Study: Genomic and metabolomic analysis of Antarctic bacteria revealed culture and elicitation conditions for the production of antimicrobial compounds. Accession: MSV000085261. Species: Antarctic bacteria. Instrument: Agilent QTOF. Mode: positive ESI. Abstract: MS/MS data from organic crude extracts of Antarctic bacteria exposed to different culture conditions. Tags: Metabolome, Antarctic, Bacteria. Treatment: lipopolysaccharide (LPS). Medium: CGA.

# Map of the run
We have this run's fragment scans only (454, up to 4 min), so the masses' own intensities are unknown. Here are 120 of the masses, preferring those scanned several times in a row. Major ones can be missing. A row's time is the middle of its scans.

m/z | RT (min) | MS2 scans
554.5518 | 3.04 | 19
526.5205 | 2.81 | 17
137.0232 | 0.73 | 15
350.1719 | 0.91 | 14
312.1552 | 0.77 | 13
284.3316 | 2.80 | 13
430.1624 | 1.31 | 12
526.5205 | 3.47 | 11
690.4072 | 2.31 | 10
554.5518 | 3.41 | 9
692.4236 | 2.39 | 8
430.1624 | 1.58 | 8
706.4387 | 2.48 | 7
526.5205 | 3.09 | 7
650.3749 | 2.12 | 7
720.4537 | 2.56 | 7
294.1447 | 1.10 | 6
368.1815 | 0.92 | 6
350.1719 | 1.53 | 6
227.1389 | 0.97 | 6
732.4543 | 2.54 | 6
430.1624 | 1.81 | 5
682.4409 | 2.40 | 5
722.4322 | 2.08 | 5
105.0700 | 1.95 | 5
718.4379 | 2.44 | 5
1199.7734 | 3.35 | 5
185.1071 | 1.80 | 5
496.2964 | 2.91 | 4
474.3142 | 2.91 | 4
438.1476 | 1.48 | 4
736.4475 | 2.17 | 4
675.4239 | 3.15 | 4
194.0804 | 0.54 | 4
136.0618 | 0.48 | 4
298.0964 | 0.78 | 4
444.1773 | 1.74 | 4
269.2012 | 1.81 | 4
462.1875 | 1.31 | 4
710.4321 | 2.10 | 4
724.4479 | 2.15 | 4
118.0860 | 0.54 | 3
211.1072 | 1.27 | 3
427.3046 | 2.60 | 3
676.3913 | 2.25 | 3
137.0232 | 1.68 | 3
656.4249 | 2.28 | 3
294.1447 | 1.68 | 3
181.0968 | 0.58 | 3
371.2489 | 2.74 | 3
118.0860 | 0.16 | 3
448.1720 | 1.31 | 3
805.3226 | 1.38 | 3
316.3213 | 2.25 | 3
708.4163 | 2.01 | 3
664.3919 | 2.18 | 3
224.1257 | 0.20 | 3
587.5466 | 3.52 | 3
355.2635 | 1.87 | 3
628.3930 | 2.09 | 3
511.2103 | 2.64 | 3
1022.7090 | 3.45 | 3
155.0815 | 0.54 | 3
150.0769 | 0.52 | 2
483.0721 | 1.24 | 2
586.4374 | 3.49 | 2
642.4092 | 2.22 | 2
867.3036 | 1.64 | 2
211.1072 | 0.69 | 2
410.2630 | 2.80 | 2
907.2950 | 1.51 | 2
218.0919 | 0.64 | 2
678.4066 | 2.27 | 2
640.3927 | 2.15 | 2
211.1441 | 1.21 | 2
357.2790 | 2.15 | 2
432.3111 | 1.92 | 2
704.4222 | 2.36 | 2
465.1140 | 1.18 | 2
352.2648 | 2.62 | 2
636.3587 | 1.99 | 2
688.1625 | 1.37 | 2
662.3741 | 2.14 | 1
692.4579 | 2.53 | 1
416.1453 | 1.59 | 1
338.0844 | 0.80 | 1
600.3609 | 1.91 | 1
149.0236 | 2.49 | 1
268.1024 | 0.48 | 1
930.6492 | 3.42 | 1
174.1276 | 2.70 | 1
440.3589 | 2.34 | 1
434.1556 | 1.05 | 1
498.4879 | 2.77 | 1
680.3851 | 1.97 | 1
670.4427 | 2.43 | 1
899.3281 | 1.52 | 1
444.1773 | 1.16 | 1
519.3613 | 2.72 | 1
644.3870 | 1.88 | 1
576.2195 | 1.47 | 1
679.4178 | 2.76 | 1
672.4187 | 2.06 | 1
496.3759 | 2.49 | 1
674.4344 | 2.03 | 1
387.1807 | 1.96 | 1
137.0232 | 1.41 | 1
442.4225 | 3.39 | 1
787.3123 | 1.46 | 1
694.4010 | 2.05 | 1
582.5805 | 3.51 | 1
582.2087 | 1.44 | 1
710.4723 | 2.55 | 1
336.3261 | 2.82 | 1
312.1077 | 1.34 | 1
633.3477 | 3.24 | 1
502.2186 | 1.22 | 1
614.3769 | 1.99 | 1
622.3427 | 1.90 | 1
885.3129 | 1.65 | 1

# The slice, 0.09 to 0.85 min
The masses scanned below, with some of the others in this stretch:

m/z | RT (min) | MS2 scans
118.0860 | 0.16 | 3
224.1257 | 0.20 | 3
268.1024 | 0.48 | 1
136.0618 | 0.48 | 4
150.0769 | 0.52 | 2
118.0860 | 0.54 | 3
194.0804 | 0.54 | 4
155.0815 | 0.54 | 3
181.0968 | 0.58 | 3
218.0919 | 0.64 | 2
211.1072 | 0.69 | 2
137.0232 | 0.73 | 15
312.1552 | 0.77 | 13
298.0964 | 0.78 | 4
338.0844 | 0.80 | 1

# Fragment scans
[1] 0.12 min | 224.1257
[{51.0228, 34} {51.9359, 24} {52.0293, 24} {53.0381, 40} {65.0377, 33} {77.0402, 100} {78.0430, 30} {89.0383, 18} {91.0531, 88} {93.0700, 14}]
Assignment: Ion formula C12H18NO3+; adduct and structure open.
Peak assignments:
- 51.0228 C4H3+
- 53.0381 C4H5+
- 65.0377 C5H5+
- 89.0383 C7H5+
- 91.0531 C7H7+
- 93.0700 C7H9+

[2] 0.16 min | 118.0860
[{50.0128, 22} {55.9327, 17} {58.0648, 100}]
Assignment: Tentative composition C5H12NO2+. Likely class: Carboxylic acids and derivatives.
Peak assignments:
- 58.0648 C3H8N+ (loss of C2H4O2)

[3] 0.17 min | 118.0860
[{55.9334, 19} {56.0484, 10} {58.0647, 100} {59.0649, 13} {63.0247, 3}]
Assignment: Ion formula C5H12NO2+; adduct and structure open.
Peak assignments:
- 56.0484 C3H6N+ (loss of C2H6O2)
- 58.0647 C3H8N+ (loss of C2H4O2)

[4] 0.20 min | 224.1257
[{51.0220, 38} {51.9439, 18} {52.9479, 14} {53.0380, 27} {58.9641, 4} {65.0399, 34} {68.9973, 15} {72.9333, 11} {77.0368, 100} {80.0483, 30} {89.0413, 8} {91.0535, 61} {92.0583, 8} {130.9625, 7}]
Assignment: Ion formula C12H18NO3+; adduct and structure open. This scan alone may not settle the call.
Peak assignments:
- 51.0220 C4H3+
- 53.0380 C4H5+
- 65.0399 C5H5+
- 68.9973 C3HO2+
- 77.0368 C6H5+
- 80.0483 C5H6N+
- 91.0535 C7H7+

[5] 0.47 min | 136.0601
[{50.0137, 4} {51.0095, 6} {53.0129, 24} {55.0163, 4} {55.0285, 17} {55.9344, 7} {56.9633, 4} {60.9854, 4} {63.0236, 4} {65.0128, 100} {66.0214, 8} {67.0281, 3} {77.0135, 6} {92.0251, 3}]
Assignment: Ion formula C5H6N5+; adduct and structure open.
Peak assignments:
- 53.0129 C2HN2+ (loss of C3H5N3)
- 55.0285 C2H3N2+ (loss of C3H3N3)
- 65.0128 C3HN2+ (loss of C2H5N3)
- 77.0135 C4HN2+ (loss of CH5N3)

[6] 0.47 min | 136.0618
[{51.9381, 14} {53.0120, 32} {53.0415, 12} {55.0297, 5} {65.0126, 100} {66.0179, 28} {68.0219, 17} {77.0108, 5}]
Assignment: Ion formula C5H6N5+; adduct and structure open. This scan alone may not settle the call.
Peak assignments:
- 53.0120 C2HN2+ (loss of C3H5N3)
- 55.0297 C2H3N2+ (loss of C3H3N3)
- 65.0126 C3HN2+ (loss of C2H5N3)

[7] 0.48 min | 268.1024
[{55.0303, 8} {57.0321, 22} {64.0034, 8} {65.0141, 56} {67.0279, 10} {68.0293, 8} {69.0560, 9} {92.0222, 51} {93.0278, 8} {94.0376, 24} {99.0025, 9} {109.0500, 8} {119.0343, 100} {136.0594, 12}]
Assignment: Level 3: C10H13N5O4 | [M+H]+ | Adenosine or isomer | Nc1ncnc2c1ncn2C1OC(CO)C(O)C1O.
Peak assignments:
- 55.0303 C2H3N2+
- 65.0141 C3HN2+
- 67.0279 C3H3N2+

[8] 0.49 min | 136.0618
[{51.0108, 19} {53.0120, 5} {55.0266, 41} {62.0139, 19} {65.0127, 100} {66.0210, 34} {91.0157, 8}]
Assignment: Ion formula C5H6N5+; adduct and structure open. Likely class: Imidazopyrimidines. Possibly formed in the source.
Peak assignments:
- 53.0120 C2HN2+ (loss of C3H5N3)
- 65.0127 C3HN2+ (loss of C2H5N3)

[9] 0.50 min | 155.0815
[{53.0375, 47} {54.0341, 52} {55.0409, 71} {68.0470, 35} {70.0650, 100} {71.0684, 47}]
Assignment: Likely formula C7H10N2O2 ([M+H]+, ion C7H11N2O2+).
Structure candidates for C7H10N2O2 [M+H]+, most likely first:
- Cyclo-prolylglycine, O=C1NCC(=O)N2CCCC12, p=14%
- something else, p=86%
Peak assignments:
- 53.0375 C4H5+
- 54.0341 C3H4N+
- 70.0650 C4H8N+ (loss of C3H3NO2)

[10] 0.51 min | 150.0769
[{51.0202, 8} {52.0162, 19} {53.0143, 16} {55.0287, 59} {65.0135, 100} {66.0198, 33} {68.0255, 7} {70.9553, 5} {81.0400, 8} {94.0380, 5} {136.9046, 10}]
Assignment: Likely formula C6H7N5 ([M+H]+, ion C6H8N5+).
Peak assignments:
- 53.0143 C2HN2+ (loss of C4H7N3)
- 55.0287 C2H3N2+ (loss of C4H5N3)
- 65.0135 C3HN2+ (loss of C3H7N3)
- 94.0380 C4H4N3+ (loss of C2H4N2)

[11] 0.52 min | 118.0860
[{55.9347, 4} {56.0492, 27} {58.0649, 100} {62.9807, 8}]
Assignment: Ion formula C5H12NO2+; adduct and structure open.
Peak assignments:
- 56.0492 C3H6N+ (loss of C2H6O2)
- 58.0649 C3H8N+ (loss of C2H4O2)

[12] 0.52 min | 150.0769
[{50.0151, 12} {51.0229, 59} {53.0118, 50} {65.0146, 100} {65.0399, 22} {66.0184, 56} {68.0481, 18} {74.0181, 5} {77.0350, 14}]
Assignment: Likely formula C6H7N5 ([M+H]+, ion C6H8N5+).
Peak assignments:
- 53.0118 C2HN2+ (loss of C4H7N3)
- 65.0146 C3HN2+ (loss of C3H7N3)
- 68.0481 C4H6N+ (loss of C2H2N4)

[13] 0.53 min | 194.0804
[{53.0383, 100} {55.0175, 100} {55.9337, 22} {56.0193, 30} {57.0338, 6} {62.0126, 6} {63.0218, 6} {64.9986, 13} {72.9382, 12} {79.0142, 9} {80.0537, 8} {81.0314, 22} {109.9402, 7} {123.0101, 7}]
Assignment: Tentative composition C10H12NO3+. This scan alone may not settle the call.
Peak assignments:
- 53.0383 C4H5+
- 55.0175 C3H3O+
- 57.0338 C3H5O+
- 63.0218 C5H3+

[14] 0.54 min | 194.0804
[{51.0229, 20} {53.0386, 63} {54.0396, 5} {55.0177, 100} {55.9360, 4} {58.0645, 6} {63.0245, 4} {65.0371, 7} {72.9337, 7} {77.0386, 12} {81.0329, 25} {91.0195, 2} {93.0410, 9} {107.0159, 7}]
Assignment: Ion formula C10H12NO3+; adduct and structure open.
Peak assignments:
- 51.0229 C4H3+
- 53.0386 C4H5+
- 55.0177 C3H3O+
- 58.0645 C3H8N+
- 65.0371 C5H5+
- 77.0386 C6H5+
- 81.0329 C5H5O+

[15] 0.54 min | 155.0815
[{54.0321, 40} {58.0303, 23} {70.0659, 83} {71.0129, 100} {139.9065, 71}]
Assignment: Tentative composition C7H11N2O2+.
Structure candidates for C7H10N2O2 [M+H]+, most likely first:
- Cyclo-prolylglycine, O=C1NCC(=O)N2CCCC12, p=30%
- something else, p=70%
Peak assignments:
- 54.0321 C3H4N+
- 70.0659 C4H8N+ (loss of C3H3NO2)
- 71.0129 C3H3O2+ (loss of C4H8N2)

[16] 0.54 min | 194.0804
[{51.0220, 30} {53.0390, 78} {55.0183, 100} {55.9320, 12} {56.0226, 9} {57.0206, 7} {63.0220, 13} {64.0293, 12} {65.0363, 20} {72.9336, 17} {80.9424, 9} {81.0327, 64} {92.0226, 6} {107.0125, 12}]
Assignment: Ion formula C10H12NO3+; adduct and structure open.
Peak assignments:
- 51.0220 C4H3+
- 53.0390 C4H5+
- 55.0183 C3H3O+
- 63.0220 C5H3+
- 81.0327 C5H5O+

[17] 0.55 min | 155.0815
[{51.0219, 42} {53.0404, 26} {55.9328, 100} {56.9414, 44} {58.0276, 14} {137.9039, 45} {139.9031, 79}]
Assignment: Tentative composition C7H11N2O2+. Much of the strong signal is not assigned to this ion.

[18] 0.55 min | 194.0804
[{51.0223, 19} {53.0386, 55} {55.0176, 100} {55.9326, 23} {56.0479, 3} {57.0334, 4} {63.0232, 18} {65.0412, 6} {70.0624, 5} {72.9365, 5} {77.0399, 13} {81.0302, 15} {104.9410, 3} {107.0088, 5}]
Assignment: Ion formula C10H12NO3+; adduct and structure open.
Peak assignments:
- 51.0223 C4H3+
- 53.0386 C4H5+
- 55.0176 C3H3O+
- 63.0232 C5H3+
- 77.0399 C6H5+

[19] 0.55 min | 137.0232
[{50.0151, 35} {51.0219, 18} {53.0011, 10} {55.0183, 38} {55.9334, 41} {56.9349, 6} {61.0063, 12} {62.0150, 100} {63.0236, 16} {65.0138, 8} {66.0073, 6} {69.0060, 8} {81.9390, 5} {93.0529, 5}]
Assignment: Likely formula C7H4O3 ([M+H]+, ion C7H5O3+).
Structure candidates for C7H4O3 [M+H]+, most likely first:
- 2,5-dihydroxybicyclo[4.1.0]hepta-1,3,5-trien-7-one, O=c1c2c(O)ccc(O)c12, p=23%
- 2,3-dihydroxybicyclo[4.1.0]hepta-1(6),2,4-trien-7-one, O=c1c2ccc(O)c(O)c12, p=9%
- 5,6-dioxocyclohexa-1,3-diene-1-carbaldehyde, O=CC1=CC=CC(=O)C1=O, p=9%
- O=Cc1ccc(O)c2c1O2, p=6%
- something else, p=53%
Peak assignments:
- 51.0219 C4H3+ (loss of C3H2O3)
- 53.0011 C3HO+ (loss of C4H4O2)
- 55.0183 C3H3O+ (loss of C4H2O2)
- 63.0236 C5H3+ (loss of C2H2O3)

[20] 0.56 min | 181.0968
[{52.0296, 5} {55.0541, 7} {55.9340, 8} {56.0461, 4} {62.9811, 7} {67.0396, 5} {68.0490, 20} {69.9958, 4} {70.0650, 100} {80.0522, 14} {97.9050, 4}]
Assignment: Ion formula C9H13N2O2+; adduct and structure open.
Peak assignments:
- 55.0541 C4H7+
- 68.0490 C4H6N+
- 70.0650 C4H8N+

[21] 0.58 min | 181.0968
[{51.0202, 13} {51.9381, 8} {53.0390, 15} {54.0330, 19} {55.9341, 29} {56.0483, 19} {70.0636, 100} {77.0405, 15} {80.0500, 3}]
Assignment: Ion formula C9H13N2O2+; adduct and structure open.
Peak assignments:
- 53.0390 C4H5+
- 54.0330 C3H4N+
- 56.0483 C3H6N+
- 70.0636 C4H8N+

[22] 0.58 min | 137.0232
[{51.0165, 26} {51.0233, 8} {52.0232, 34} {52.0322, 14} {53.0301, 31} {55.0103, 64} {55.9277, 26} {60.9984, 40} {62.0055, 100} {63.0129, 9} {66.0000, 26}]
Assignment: Ion formula C7H5O3+; adduct and structure open. This scan alone may not settle the call. Much of the strong signal is not assigned to this ion.

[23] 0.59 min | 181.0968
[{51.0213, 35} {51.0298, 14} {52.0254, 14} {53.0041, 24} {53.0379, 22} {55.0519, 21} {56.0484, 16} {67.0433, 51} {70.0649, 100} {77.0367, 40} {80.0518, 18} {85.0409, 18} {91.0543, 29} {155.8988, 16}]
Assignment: Ion formula C9H13N2O2+; adduct and structure open.
Peak assignments:
- 51.0213 C4H3+
- 53.0379 C4H5+
- 56.0484 C3H6N+
- 70.0649 C4H8N+
- 77.0367 C6H5+
- 85.0409 C3H5N2O+ (loss of C6H8O)
- 91.0543 C7H7+ (loss of C2H6N2O2)

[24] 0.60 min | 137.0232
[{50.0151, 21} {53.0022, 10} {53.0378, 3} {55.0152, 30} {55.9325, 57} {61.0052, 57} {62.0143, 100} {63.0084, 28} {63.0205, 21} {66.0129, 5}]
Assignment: Ion formula C7H5O3+; adduct and structure open. This scan alone may not settle the call. Much of the strong signal is not assigned to this ion.

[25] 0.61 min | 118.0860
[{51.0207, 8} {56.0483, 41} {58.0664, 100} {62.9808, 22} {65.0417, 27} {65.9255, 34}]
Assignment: Ion formula C5H12NO2+; adduct and structure open.
Peak assignments:
- 56.0483 C3H6N+ (loss of C2H6O2)
- 58.0664 C3H8N+ (loss of C2H4O2)

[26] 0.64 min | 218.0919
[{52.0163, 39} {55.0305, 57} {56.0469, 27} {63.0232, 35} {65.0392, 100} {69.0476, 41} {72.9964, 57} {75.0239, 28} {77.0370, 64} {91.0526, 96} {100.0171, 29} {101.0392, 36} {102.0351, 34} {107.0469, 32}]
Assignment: Ranked ion formulas (unconfirmed): C11H12N3O2+ 0.64. If right, neutral C11H11N3O2, [M+H]+. Under C11H12N3O2+: fragments: 102.0351 C7H4N+, 101.0392 C8H5+, 91.0526 C7H7+, 77.0370 C6H5+, 65.0392 C5H5+, 63.0232 C5H3+, 55.0305 C2H3N2+.

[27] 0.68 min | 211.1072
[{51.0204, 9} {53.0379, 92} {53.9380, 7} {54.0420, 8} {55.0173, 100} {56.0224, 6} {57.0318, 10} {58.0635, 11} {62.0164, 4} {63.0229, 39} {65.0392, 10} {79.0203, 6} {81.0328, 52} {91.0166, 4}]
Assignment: Ion formula C10H15N2O3+; adduct and structure open. Another ion of the same compound would help confirm this.
Peak assignments:
- 53.0379 C4H5+
- 55.0173 C3H3O+
- 57.0318 C3H5O+
- 58.0635 C3H8N+
- 63.0229 C5H3+
- 65.0392 C5H5+
- 81.0328 C5H5O+

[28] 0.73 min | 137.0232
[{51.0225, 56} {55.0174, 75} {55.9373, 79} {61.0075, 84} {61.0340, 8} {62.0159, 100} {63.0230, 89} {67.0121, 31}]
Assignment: Tentative composition C7H5O3+.
Peak assignments:
- 51.0225 C4H3+ (loss of C3H2O3)
- 55.0174 C3H3O+ (loss of C4H2O2)
- 63.0230 C5H3+ (loss of C2H2O3)

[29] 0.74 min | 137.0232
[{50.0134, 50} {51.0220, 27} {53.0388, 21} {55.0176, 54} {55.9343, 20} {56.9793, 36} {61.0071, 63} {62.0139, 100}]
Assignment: Ion formula C7H5O3+; adduct and structure open.
Peak assignments:
- 51.0220 C4H3+ (loss of C3H2O3)
- 53.0388 C4H5+ (loss of C3O3)
- 55.0176 C3H3O+ (loss of C4H2O2)

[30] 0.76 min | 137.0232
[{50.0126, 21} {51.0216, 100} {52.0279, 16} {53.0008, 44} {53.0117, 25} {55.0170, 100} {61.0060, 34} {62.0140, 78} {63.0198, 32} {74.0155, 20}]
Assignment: Ion formula C7H5O3+; adduct and structure open.
Peak assignments:
- 51.0216 C4H3+ (loss of C3H2O3)
- 53.0008 C3HO+ (loss of C4H4O2)
- 55.0170 C3H3O+ (loss of C4H2O2)

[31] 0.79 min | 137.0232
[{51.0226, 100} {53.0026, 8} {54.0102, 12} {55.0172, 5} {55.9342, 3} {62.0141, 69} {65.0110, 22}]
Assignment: Ion formula C7H5O3+; adduct and structure open.
Peak assignments:
- 51.0226 C4H3+ (loss of C3H2O3)
- 53.0026 C3HO+ (loss of C4H4O2)
- 55.0172 C3H3O+ (loss of C4H2O2)

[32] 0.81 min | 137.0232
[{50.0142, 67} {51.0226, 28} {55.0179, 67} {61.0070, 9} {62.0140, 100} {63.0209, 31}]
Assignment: Ion formula C7H5O3+; adduct and structure open.
Peak assignments:
- 51.0226 C4H3+ (loss of C3H2O3)
- 55.0179 C3H3O+ (loss of C4H2O2)

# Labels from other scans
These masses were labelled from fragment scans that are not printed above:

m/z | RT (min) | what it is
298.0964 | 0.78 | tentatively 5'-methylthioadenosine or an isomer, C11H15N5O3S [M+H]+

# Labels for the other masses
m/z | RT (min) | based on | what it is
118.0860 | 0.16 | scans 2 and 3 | tentatively C5H12NO2+
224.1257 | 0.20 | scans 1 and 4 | C12H18NO3+
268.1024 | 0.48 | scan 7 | tentatively Adenosine or an isomer, C10H13N5O4 [M+H]+
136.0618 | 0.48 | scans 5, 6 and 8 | C5H6N5+
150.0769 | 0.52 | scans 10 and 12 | probably C6H7N5 [M+H]+
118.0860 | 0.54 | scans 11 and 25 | C5H12NO2+
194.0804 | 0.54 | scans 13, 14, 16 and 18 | tentatively C10H12NO3+
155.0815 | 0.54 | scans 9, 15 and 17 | probably C7H10N2O2 [M+H]+
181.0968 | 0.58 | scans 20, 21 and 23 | C9H13N2O2+
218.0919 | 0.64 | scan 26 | unknown
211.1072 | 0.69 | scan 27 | probably C10H15N2O3+
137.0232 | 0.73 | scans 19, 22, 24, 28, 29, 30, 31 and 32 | probably C7H4O3 [M+H]+
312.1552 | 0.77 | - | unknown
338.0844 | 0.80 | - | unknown